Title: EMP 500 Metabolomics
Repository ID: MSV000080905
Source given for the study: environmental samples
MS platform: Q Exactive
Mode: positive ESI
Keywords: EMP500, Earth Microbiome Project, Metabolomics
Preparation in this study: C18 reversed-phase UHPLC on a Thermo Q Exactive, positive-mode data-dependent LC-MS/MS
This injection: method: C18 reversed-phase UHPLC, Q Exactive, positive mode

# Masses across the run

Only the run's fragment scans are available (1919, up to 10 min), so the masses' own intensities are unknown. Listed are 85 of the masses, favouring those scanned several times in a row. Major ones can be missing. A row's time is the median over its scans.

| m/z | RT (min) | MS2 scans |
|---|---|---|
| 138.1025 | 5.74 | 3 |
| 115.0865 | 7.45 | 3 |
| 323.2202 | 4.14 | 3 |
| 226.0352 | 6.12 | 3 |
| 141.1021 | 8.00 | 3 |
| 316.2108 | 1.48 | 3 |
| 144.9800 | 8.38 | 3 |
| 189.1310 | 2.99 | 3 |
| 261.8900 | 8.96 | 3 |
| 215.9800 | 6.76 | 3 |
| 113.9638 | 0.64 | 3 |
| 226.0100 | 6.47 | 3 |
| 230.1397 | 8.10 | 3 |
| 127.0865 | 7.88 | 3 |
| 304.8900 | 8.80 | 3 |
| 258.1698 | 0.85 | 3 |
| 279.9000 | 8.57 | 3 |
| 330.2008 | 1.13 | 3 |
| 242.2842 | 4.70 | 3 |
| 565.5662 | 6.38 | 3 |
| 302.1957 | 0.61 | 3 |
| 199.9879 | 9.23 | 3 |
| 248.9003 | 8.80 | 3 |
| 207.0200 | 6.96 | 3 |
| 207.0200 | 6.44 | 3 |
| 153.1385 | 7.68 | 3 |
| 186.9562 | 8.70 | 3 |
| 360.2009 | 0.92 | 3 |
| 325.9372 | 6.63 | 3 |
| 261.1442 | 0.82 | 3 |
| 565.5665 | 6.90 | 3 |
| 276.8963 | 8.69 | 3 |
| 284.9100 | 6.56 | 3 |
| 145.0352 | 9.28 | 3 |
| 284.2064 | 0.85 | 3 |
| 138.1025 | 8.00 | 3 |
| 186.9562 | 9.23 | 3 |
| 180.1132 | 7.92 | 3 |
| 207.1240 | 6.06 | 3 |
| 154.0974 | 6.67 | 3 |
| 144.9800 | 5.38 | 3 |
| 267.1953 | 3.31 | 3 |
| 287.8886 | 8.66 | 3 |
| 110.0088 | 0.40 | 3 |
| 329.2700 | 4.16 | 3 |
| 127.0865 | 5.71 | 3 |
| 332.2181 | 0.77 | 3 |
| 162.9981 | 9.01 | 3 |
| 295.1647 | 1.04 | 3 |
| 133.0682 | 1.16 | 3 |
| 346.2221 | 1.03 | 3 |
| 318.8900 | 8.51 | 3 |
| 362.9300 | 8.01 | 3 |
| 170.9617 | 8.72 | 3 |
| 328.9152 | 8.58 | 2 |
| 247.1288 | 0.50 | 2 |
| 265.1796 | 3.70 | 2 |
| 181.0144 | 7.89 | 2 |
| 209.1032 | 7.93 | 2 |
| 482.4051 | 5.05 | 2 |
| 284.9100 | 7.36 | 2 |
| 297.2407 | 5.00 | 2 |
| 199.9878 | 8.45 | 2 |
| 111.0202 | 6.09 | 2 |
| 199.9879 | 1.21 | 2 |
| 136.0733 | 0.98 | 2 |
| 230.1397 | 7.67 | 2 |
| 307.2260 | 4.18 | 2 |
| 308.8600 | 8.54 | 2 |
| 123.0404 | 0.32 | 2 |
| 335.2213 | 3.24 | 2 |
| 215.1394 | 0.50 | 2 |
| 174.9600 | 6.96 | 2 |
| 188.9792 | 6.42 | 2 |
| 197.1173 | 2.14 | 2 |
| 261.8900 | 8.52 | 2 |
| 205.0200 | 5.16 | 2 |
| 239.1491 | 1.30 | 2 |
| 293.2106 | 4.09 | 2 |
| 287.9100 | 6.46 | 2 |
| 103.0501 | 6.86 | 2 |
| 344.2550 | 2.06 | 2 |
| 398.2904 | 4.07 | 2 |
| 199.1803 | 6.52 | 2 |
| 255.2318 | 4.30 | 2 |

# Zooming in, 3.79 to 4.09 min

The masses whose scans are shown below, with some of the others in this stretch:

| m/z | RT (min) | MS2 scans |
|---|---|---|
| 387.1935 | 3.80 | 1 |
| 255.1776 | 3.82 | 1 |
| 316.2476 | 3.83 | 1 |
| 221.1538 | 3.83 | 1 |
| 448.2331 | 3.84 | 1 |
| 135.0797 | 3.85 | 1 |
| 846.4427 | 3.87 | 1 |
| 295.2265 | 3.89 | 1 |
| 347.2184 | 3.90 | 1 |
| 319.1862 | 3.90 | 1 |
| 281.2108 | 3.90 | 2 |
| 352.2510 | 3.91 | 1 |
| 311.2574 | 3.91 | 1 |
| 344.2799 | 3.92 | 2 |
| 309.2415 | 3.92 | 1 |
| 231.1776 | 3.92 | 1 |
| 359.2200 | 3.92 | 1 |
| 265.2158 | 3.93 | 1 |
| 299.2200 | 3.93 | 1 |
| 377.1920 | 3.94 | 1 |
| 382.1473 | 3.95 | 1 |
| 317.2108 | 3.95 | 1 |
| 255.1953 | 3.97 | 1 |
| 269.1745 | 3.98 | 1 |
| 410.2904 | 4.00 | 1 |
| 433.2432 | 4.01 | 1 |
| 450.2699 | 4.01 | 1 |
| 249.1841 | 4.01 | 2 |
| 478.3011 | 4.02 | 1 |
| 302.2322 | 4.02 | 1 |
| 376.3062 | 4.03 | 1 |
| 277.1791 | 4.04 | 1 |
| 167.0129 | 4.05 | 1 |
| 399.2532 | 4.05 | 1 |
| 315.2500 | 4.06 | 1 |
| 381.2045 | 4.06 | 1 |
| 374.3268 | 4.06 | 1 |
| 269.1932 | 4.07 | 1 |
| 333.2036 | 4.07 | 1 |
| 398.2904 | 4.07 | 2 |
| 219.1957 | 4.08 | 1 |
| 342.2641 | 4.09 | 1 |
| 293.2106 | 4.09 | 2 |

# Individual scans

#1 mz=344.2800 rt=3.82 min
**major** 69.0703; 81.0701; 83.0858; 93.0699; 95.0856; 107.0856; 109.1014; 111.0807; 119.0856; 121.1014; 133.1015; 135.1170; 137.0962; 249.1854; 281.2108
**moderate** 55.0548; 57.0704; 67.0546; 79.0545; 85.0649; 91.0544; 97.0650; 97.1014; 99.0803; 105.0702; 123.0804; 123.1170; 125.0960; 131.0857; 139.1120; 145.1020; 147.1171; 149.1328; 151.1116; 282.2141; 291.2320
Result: Likely formula C19H34O4 ([M+NH4]+, ion C19H38NO4+).
Assigned peaks: 291.2320 C19H31O2+; 281.2108 C17H29O3+; 249.1854 C16H25O2+; 151.1116 C10H15O+; 149.1328 C11H17+; 147.1171 C11H15+; 145.1020 C11H13+; 139.1120 C9H15O+; 137.0962 C9H13O+; 135.1170 C10H15+; 133.1015 C10H13+; 131.0857 C10H11+; 125.0960 C8H13O+; 123.1170 C9H15+; 123.0804 C8H11O+; 121.1014 C9H13+; 119.0856 C9H11+; 111.0807 C7H11O+; 109.1014 C8H13+; 107.0856 C8H11+; 105.0702 C8H9+; 99.0803 C6H11O+; 97.1014 C7H13+; 97.0650 C6H9O+; 95.0856 C7H11+; 93.0699 C7H9+; 91.0544 C7H7+; 85.0649 C5H9O+; 83.0858 C6H11+; 81.0701 C6H9+; 79.0545 C6H7+; 69.0703 C5H9+; 67.0546 C5H7+; 57.0704 C4H9+; 55.0548 C4H7+

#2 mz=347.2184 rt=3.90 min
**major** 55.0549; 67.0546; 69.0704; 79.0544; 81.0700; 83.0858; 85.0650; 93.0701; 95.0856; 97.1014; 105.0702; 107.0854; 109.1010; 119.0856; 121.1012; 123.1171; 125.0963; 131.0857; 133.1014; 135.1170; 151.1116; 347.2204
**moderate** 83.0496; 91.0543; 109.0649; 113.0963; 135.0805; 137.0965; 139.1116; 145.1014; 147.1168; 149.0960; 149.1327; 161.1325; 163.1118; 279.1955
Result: Likely formula C19H32O4 ([M+Na]+, ion C19H32NaO4+).
Assigned peaks: 347.2204 C19H32NaO4+ (precursor); 279.1955 C17H27O3+; 163.1118 C11H15O+; 161.1325 C12H17+; 151.1116 C10H15O+; 149.1327 C11H17+; 149.0960 C10H13O+; 147.1168 C11H15+; 145.1014 C11H13+; 139.1116 C9H15O+; 137.0965 C9H13O+; 135.1170 C10H15+; 135.0805 C9H11O+; 133.1014 C10H13+; 131.0857 C10H11+; 125.0963 C8H13O+; 123.1171 C9H15+; 121.1012 C9H13+; 119.0856 C9H11+; 113.0963 C7H13O+; 109.1010 C8H13+; 109.0649 C7H9O+; 107.0854 C8H11+; 105.0702 C8H9+; 97.1014 C7H13+; 95.0856 C7H11+; 93.0701 C7H9+; 91.0543 C7H7+; 85.0650 C5H9O+; 83.0858 C6H11+; 83.0496 C5H7O+; 81.0700 C6H9+; 79.0544 C6H7+; 69.0704 C5H9+; 67.0546 C5H7+; 55.0549 C4H7+

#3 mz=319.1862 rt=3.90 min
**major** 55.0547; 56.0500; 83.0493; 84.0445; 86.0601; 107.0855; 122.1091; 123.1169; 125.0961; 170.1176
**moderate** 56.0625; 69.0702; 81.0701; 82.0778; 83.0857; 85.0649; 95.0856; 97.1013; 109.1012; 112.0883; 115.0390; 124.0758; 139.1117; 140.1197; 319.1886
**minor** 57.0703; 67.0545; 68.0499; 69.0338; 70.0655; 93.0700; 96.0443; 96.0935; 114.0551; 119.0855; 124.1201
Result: Likely formula C14H23NO6 ([M+NH4]+, ion C14H27N2O6+). Another ion of the same compound would help confirm this.
Assigned peaks: 319.1886 C14H27N2O6+ (precursor); 170.1176 C9H16NO2+; 139.1117 C9H15O+; 125.0961 C8H13O+; 124.0758 C7H10NO+; 123.1169 C9H15+; 115.0390 C5H7O3+; 109.1012 C8H13+; 107.0855 C8H11+; 97.1013 C7H13+; 95.0856 C7H11+; 86.0601 C4H8NO+; 85.0649 C5H9O+; 84.0445 C4H6NO+; 83.0857 C6H11+; 83.0493 C5H7O+; 81.0701 C6H9+; 69.0702 C5H9+; 67.0545 C5H7+; 56.0500 C3H6N+; 55.0547 C4H7+

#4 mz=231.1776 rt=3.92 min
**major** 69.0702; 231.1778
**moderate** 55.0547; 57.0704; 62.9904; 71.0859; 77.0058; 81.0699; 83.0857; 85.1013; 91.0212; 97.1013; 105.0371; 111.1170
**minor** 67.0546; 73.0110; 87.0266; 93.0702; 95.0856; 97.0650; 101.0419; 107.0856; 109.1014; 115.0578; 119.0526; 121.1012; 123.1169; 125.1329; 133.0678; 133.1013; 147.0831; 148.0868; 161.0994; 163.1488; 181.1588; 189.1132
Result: Likely formula C13H26OS ([M+H]+, ion C13H27OS+).
Assigned peaks: 231.1778 C13H27OS+ (precursor); 181.1588 C12H21O+; 163.1488 C12H19+; 133.0678 C6H13OS+; 125.1329 C9H17+; 123.1169 C9H15+; 121.1012 C9H13+; 119.0526 C5H11OS+; 111.1170 C8H15+; 109.1014 C8H13+; 107.0856 C8H11+; 105.0371 C4H9OS+; 97.1013 C7H13+; 95.0856 C7H11+; 93.0702 C7H9+; 91.0212 C3H7OS+; 85.1013 C6H13+; 83.0857 C6H11+; 81.0699 C6H9+; 77.0058 C2H5OS+; 71.0859 C5H11+; 69.0702 C5H9+; 67.0546 C5H7+; 62.9904 CH3OS+; 57.0704 C4H9+; 55.0547 C4H7+
Structure candidates for C13H26OS [M+H]+, most likely first: 1-sulfinyltridecane, CCCCCCCCCCCCC=S=O 11%; not listed 89%

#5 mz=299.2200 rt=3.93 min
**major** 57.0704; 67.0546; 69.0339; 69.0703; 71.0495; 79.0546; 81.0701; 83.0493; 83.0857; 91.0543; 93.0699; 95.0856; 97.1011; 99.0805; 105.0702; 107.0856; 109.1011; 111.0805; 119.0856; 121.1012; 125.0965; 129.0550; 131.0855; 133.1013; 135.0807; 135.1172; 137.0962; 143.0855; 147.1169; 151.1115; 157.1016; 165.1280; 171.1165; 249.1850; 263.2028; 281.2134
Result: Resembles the [M+H]+ spectrum of FA 18:1;O2 (m/z 315.2530); the precursor differs by -CH4. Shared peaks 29, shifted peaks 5. That gives C17H30O4 ([M+H]+). Treat the relationship as a lead only.
Assigned peaks: 157.1016 C12H13+; 147.1169 C11H15+; 143.0855 C11H11+; 137.0962 C9H13O+; 135.1172 C10H15+; 133.1013 C10H13+; 131.0855 C10H11+; 125.0965 C8H13O+; 121.1012 C9H13+; 119.0856 C9H11+; 111.0805 C7H11O+; 109.1011 C8H13+; 107.0856 C8H11+; 105.0702 C8H9+; 97.1011 C7H13+; 95.0856 C7H11+; 93.0699 C7H9+; 91.0543 C7H7+; 83.0857 C6H11+; 83.0493 C5H7O+; 81.0701 C6H9+; 79.0546 C6H7+; 71.0495 C4H7O+; 69.0703 C5H9+; 69.0339 C4H5O+; 67.0546 C5H7+; 57.0704 C4H9+

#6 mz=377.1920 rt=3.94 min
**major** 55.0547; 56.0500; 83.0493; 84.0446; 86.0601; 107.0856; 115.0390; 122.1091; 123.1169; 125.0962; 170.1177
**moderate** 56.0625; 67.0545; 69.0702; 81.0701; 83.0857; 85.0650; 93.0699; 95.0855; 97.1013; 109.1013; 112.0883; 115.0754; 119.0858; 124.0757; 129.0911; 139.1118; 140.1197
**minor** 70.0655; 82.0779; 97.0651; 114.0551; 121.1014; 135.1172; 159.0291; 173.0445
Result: Tentative composition C19H30NaO6+. A better scan would help confirm this.
Assigned peaks: 139.1118 C9H15O+; 129.0911 C7H13O2+; 125.0962 C8H13O+; 123.1169 C9H15+; 121.1014 C9H13+; 119.0858 C9H11+; 115.0754 C6H11O2+; 115.0390 C5H7O3+; 109.1013 C8H13+; 107.0856 C8H11+; 97.1013 C7H13+; 97.0651 C6H9O+; 95.0855 C7H11+; 93.0699 C7H9+; 85.0650 C5H9O+; 83.0857 C6H11+; 83.0493 C5H7O+; 81.0701 C6H9+; 69.0702 C5H9+; 67.0545 C5H7+; 55.0547 C4H7+

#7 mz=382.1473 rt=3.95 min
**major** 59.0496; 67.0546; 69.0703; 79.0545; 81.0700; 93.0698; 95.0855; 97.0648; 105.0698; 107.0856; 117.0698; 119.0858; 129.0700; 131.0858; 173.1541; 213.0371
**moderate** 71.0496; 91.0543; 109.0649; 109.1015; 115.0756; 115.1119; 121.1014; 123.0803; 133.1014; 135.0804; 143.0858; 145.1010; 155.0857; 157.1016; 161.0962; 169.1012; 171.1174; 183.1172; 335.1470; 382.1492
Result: Small ions: 171.1174 C13H15+, 169.1012 C13H13+, 157.1016 C12H13+, 155.0857 C12H11+, 145.1010 C11H13+, 143.0858 C11H11+, 133.1014 C10H13+, 131.0858 C10H11+, 129.0700 C10H9+, 121.1014 C9H13+, 119.0858 C9H11+, 117.0698 C9H9+, 109.1015 C8H13+, 107.0856 C8H11+, 105.0698 C8H9+, 95.0855 C7H11+, 93.0698 C7H9+, 91.0543 C7H7+, 81.0700 C6H9+, 79.0545 C6H7+, 69.0703 C5H9+, 67.0546 C5H7+, 59.0496 C3H7O+. Tentative formulas, best first: C22H24NO3S+ 0.38.

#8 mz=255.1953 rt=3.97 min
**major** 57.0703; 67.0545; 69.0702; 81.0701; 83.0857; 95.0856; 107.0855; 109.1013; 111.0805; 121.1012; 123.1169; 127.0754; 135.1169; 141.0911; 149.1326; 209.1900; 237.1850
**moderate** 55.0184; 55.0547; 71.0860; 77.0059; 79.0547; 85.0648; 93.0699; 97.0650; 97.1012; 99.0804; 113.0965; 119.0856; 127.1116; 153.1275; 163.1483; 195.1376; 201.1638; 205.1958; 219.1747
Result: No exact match. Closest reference: 8-hydroxy-8-(3-octyloxiran-2-yl)octanoic acid, CCCCCCCCC1OC1C(O)CCCCCCC(=O)O ([M+H-H2O]+ 297.2424), shifted by -42.0470 (-C3H6). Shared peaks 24, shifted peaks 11. That gives C15H27O3+. The formula is firmer than the structure.
Assigned peaks: 237.1850 C15H25O2+; 219.1747 C15H23O+; 209.1900 C14H25O+; 201.1638 C15H21+; 149.1326 C11H17+; 141.0911 C8H13O2+; 135.1169 C10H15+; 123.1169 C9H15+; 121.1012 C9H13+; 119.0856 C9H11+; 113.0965 C7H13O+; 111.0805 C7H11O+; 109.1013 C8H13+; 107.0855 C8H11+; 99.0804 C6H11O+; 97.1012 C7H13+; 97.0650 C6H9O+; 95.0856 C7H11+; 93.0699 C7H9+; 85.0648 C5H9O+; 83.0857 C6H11+; 81.0701 C6H9+; 79.0547 C6H7+; 71.0860 C5H11+; 69.0702 C5H9+; 67.0545 C5H7+; 57.0703 C4H9+; 55.0547 C4H7+; 55.0184 C3H3O+

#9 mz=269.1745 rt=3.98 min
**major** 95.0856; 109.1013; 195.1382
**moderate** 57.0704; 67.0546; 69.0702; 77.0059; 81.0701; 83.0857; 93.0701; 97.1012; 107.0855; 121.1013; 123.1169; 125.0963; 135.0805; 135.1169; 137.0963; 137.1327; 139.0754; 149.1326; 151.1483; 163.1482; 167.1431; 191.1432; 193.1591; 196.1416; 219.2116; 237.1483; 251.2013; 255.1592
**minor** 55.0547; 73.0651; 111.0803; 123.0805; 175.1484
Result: Likely formula C15H24O4 ([M+H]+, ion C15H25O4+).
Assigned peaks: 255.1592 C14H23O4+; 237.1483 C14H21O3+; 195.1382 C12H19O2+; 193.1591 C13H21O+; 191.1432 C13H19O+; 175.1484 C13H19+; 167.1431 C11H19O+; 163.1482 C12H19+; 151.1483 C11H19+; 149.1326 C11H17+; 139.0754 C8H11O2+; 137.1327 C10H17+; 137.0963 C9H13O+; 135.1169 C10H15+; 135.0805 C9H11O+; 125.0963 C8H13O+; 123.1169 C9H15+; 121.1013 C9H13+; 111.0803 C7H11O+; 109.1013 C8H13+; 107.0855 C8H11+; 97.1012 C7H13+; 95.0856 C7H11+; 93.0701 C7H9+; 83.0857 C6H11+; 81.0701 C6H9+; 73.0651 C4H9O+; 69.0702 C5H9+; 67.0546 C5H7+; 57.0704 C4H9+

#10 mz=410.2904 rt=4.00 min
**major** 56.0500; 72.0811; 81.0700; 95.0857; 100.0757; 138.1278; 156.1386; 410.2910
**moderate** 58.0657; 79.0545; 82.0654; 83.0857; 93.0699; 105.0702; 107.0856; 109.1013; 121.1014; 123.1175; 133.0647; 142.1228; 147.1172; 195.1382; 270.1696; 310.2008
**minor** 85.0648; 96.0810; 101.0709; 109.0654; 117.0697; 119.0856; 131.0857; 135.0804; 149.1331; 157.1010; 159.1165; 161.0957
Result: Tentative composition C23H40NO5+.
Assigned peaks: 410.2910 C23H40NO5+ (precursor); 310.2008 C17H28NO4+; 270.1696 C14H24NO4+; 195.1382 C12H19O2+; 161.0957 C11H13O+; 159.1165 C12H15+; 157.1010 C12H13+; 156.1386 C9H18NO+; 149.1331 C11H17+; 147.1172 C11H15+; 142.1228 C8H16NO+; 138.1278 C9H16N+; 135.0804 C9H11O+; 133.0647 C9H9O+; 131.0857 C10H11+; 123.1175 C9H15+; 121.1014 C9H13+; 119.0856 C9H11+; 117.0697 C9H9+; 109.1013 C8H13+; 109.0654 C7H9O+; 107.0856 C8H11+; 105.0702 C8H9+; 100.0757 C5H10NO+; 96.0810 C6H10N+; 95.0857 C7H11+; 93.0699 C7H9+; 85.0648 C5H9O+; 83.0857 C6H11+; 82.0654 C5H8N+; 81.0700 C6H9+; 79.0545 C6H7+; 72.0811 C4H10N+; 58.0657 C3H8N+; 56.0500 C3H6N+

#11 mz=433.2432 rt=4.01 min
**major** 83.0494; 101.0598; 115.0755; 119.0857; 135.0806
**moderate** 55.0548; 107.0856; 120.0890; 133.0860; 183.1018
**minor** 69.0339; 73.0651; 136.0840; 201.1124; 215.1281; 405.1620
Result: The ion is C21H37O9+.
Assigned peaks: 183.1018 C10H15O3+; 135.0806 C9H11O+; 133.0860 C6H13O3+; 119.0857 C9H11+; 115.0755 C6H11O2+; 107.0856 C8H11+; 101.0598 C5H9O2+; 83.0494 C5H7O+; 73.0651 C4H9O+; 69.0339 C4H5O+; 55.0548 C4H7+

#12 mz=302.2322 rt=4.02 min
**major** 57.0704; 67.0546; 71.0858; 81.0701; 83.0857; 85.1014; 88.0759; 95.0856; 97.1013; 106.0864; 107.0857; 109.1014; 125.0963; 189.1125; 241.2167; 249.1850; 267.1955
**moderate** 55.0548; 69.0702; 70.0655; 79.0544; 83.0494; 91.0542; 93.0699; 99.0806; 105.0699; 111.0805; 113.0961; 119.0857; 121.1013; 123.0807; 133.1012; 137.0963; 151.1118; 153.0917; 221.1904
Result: Tentative composition C16H32NO4+.
Assigned peaks: 267.1955 C16H27O3+; 249.1850 C16H25O2+; 241.2167 C15H29O2+; 221.1904 C15H25O+; 189.1125 C9H17O4+; 153.0917 C9H13O2+; 151.1118 C10H15O+; 137.0963 C9H13O+; 133.1012 C10H13+; 125.0963 C8H13O+; 123.0807 C8H11O+; 121.1013 C9H13+; 119.0857 C9H11+; 113.0961 C7H13O+; 111.0805 C7H11O+; 109.1014 C8H13+; 107.0857 C8H11+; 106.0864 C4H12NO2+; 105.0699 C8H9+; 99.0806 C6H11O+; 97.1013 C7H13+; 95.0856 C7H11+; 93.0699 C7H9+; 91.0542 C7H7+; 88.0759 C4H10NO+; 85.1014 C6H13+; 83.0857 C6H11+; 83.0494 C5H7O+; 81.0701 C6H9+; 79.0544 C6H7+; 71.0858 C5H11+; 70.0655 C4H8N+; 69.0702 C5H9+; 67.0546 C5H7+; 57.0704 C4H9+; 55.0548 C4H7+

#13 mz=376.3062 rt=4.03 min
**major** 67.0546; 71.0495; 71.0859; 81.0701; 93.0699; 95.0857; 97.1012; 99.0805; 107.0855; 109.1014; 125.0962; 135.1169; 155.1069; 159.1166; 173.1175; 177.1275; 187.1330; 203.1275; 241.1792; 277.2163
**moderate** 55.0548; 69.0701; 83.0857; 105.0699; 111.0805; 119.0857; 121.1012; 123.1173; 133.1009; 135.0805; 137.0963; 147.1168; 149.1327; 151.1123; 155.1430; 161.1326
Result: Likely formula C20H38O5 ([M+NH4]+, ion C20H42NO5+). Likely class: Fatty Acyls.
Assigned peaks: 277.2163 C18H29O2+; 203.1275 C10H19O4+; 187.1330 C10H19O3+; 177.1275 C12H17O+; 173.1175 C9H17O3+; 161.1326 C12H17+; 159.1166 C12H15+; 155.1430 C10H19O+; 155.1069 C9H15O2+; 151.1123 C10H15O+; 149.1327 C11H17+; 147.1168 C11H15+; 137.0963 C9H13O+; 135.1169 C10H15+; 135.0805 C9H11O+; 133.1009 C10H13+; 125.0962 C8H13O+; 123.1173 C9H15+; 121.1012 C9H13+; 119.0857 C9H11+; 111.0805 C7H11O+; 109.1014 C8H13+; 107.0855 C8H11+; 105.0699 C8H9+; 99.0805 C6H11O+; 97.1012 C7H13+; 95.0857 C7H11+; 93.0699 C7H9+; 83.0857 C6H11+; 81.0701 C6H9+; 71.0859 C5H11+; 71.0495 C4H7O+; 69.0701 C5H9+; 67.0546 C5H7+; 55.0548 C4H7+

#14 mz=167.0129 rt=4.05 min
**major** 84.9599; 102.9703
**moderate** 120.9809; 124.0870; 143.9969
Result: Likely inorganic or metal-containing ion.

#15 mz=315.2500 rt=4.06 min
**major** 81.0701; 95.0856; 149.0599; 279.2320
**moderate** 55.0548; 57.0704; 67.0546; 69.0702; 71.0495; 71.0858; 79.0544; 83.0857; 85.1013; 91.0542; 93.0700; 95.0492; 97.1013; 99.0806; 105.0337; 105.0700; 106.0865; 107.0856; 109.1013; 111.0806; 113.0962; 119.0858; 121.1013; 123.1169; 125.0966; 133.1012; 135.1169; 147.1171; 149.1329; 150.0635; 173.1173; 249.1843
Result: Likely formula C18H34O4 ([M+H]+, ion C18H35O4+). Likely class: Fatty Acyls.
Assigned peaks: 279.2320 C18H31O2+; 249.1843 C16H25O2+; 173.1173 C9H17O3+; 149.1329 C11H17+; 147.1171 C11H15+; 135.1169 C10H15+; 133.1012 C10H13+; 125.0966 C8H13O+; 123.1169 C9H15+; 121.1013 C9H13+; 119.0858 C9H11+; 113.0962 C7H13O+; 111.0806 C7H11O+; 109.1013 C8H13+; 107.0856 C8H11+; 105.0700 C8H9+; 105.0337 C7H5O+; 99.0806 C6H11O+; 97.1013 C7H13+; 95.0856 C7H11+; 95.0492 C6H7O+; 93.0700 C7H9+; 91.0542 C7H7+; 85.1013 C6H13+; 83.0857 C6H11+; 81.0701 C6H9+; 79.0544 C6H7+; 71.0858 C5H11+; 71.0495 C4H7O+; 69.0702 C5H9+; 67.0546 C5H7+; 57.0704 C4H9+; 55.0548 C4H7+

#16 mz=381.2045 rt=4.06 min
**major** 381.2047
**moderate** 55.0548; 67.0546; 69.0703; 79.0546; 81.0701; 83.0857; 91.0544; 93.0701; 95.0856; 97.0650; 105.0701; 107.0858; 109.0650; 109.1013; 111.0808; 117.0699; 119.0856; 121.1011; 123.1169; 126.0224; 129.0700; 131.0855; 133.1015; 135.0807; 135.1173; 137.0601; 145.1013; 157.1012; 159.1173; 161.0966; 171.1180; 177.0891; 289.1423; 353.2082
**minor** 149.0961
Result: Tentative composition C22H30NaO4+. A better scan would help confirm this.
Assigned peaks: 381.2047 C22H30NaO4+ (precursor); 353.2082 C21H30NaO3+; 177.0891 C9H14NaO2+; 171.1180 C13H15+; 161.0966 C11H13O+; 159.1173 C12H15+; 157.1012 C12H13+; 149.0961 C10H13O+; 145.1013 C11H13+; 137.0601 C8H9O2+; 135.1173 C10H15+; 135.0807 C9H11O+; 133.1015 C10H13+; 131.0855 C10H11+; 129.0700 C10H9+; 123.1169 C9H15+; 121.1011 C9H13+; 119.0856 C9H11+; 117.0699 C9H9+; 111.0808 C7H11O+; 109.1013 C8H13+; 109.0650 C7H9O+; 107.0858 C8H11+; 105.0701 C8H9+; 97.0650 C6H9O+; 95.0856 C7H11+; 93.0701 C7H9+; 91.0544 C7H7+; 83.0857 C6H11+; 81.0701 C6H9+; 79.0546 C6H7+; 69.0703 C5H9+; 67.0546 C5H7+; 55.0548 C4H7+
Structure candidates for C22H30O4 [M+Na]+, most likely first: Canrenoic acid, CC12CCC(=O)C=C1C=CC1C2CCC2(C)C1CCC2(O)CCC(=O)O 16%; not listed 84%

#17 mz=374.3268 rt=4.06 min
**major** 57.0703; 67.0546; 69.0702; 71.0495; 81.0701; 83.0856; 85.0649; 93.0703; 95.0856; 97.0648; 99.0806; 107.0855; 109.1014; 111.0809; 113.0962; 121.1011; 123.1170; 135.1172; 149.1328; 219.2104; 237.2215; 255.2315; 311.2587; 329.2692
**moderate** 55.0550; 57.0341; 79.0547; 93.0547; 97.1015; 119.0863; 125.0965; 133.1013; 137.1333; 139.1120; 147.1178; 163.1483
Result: The ion is C21H44NO4+.
Assigned peaks: 329.2692 C19H37O4+; 311.2587 C19H35O3+; 255.2315 C16H31O2+; 163.1483 C12H19+; 149.1328 C11H17+; 147.1178 C11H15+; 139.1120 C9H15O+; 137.1333 C10H17+; 135.1172 C10H15+; 133.1013 C10H13+; 125.0965 C8H13O+; 123.1170 C9H15+; 121.1011 C9H13+; 119.0863 C9H11+; 113.0962 C7H13O+; 111.0809 C7H11O+; 109.1014 C8H13+; 107.0855 C8H11+; 99.0806 C6H11O+; 97.1015 C7H13+; 97.0648 C6H9O+; 95.0856 C7H11+; 93.0703 C7H9+; 93.0547 C3H9O3+; 85.0649 C5H9O+; 83.0856 C6H11+; 81.0701 C6H9+; 79.0547 C6H7+; 71.0495 C4H7O+; 69.0702 C5H9+; 67.0546 C5H7+; 57.0703 C4H9+; 57.0341 C3H5O+; 55.0550 C4H7+

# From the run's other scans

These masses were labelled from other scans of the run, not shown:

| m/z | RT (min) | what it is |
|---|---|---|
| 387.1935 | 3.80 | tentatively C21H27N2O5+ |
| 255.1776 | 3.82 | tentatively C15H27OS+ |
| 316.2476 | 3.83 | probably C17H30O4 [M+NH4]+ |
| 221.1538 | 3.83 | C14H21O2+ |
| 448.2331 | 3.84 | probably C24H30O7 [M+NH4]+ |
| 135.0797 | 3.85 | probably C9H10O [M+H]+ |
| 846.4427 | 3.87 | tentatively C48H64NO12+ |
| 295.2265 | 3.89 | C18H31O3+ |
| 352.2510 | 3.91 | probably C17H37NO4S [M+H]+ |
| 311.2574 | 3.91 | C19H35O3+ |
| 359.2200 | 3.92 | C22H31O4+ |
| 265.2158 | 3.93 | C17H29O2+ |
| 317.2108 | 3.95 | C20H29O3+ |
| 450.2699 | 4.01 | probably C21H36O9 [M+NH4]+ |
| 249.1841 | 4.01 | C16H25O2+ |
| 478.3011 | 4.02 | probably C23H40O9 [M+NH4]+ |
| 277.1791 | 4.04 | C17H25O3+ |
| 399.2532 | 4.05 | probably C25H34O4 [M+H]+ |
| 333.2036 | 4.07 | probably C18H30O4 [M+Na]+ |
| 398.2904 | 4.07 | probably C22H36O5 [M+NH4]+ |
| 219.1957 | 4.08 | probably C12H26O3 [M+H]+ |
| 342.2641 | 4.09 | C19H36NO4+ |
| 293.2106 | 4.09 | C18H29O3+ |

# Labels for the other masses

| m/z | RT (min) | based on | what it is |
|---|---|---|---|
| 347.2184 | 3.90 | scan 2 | probably C19H32O4 [M+Na]+ |
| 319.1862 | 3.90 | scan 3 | probably C14H23NO6 [M+NH4]+ |
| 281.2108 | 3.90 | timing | probably [M+H-H2O]+ of the molecule that gives 299.2200 (C17H30O4) |
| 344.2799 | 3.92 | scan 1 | probably C19H34O4 [M+NH4]+ |
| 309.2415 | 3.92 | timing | probably [M+H-H2O]+ of the molecule that gives 344.2799 (C19H34O4) |
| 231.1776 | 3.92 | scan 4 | probably C13H26OS [M+H]+ |
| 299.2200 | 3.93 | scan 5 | probably C17H30O4 [M+H]+ |
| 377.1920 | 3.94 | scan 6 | tentatively C19H30NaO6+ |
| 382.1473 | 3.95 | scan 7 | unassigned |
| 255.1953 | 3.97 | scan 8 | C15H27O3+ |
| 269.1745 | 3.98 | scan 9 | probably C15H24O4 [M+H]+ |
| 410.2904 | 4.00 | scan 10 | tentatively C23H40NO5+ |
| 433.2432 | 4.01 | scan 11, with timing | probably [M+H]+ of the molecule that gives 450.2699 (C21H36O9) |
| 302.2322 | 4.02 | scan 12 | tentatively C16H32NO4+ |
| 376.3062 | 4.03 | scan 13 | probably C20H38O5 [M+NH4]+ |
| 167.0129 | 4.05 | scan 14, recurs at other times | probably an inorganic or metal-containing ion (perhaps background, or a peak's tail) |
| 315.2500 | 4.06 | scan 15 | probably C18H34O4 [M+H]+ |
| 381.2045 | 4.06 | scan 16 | tentatively C22H30NaO4+ |
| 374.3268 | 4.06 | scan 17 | C21H44NO4+ |
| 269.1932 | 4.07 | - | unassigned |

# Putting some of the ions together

- At 3.92 min, 2 masses probably come from one molecule, C19H34O4: 344.2799 [M+NH4]+ and 309.2415 [M+H-H2O]+.
- At 3.93 min, 2 masses probably come from one molecule, C17H30O4: 299.2200 [M+H]+ and 281.2108 [M+H-H2O]+.
- At 4.01 min, 2 masses probably come from one molecule, C21H36O9: 450.2699 [M+NH4]+ and 433.2432 [M+H]+.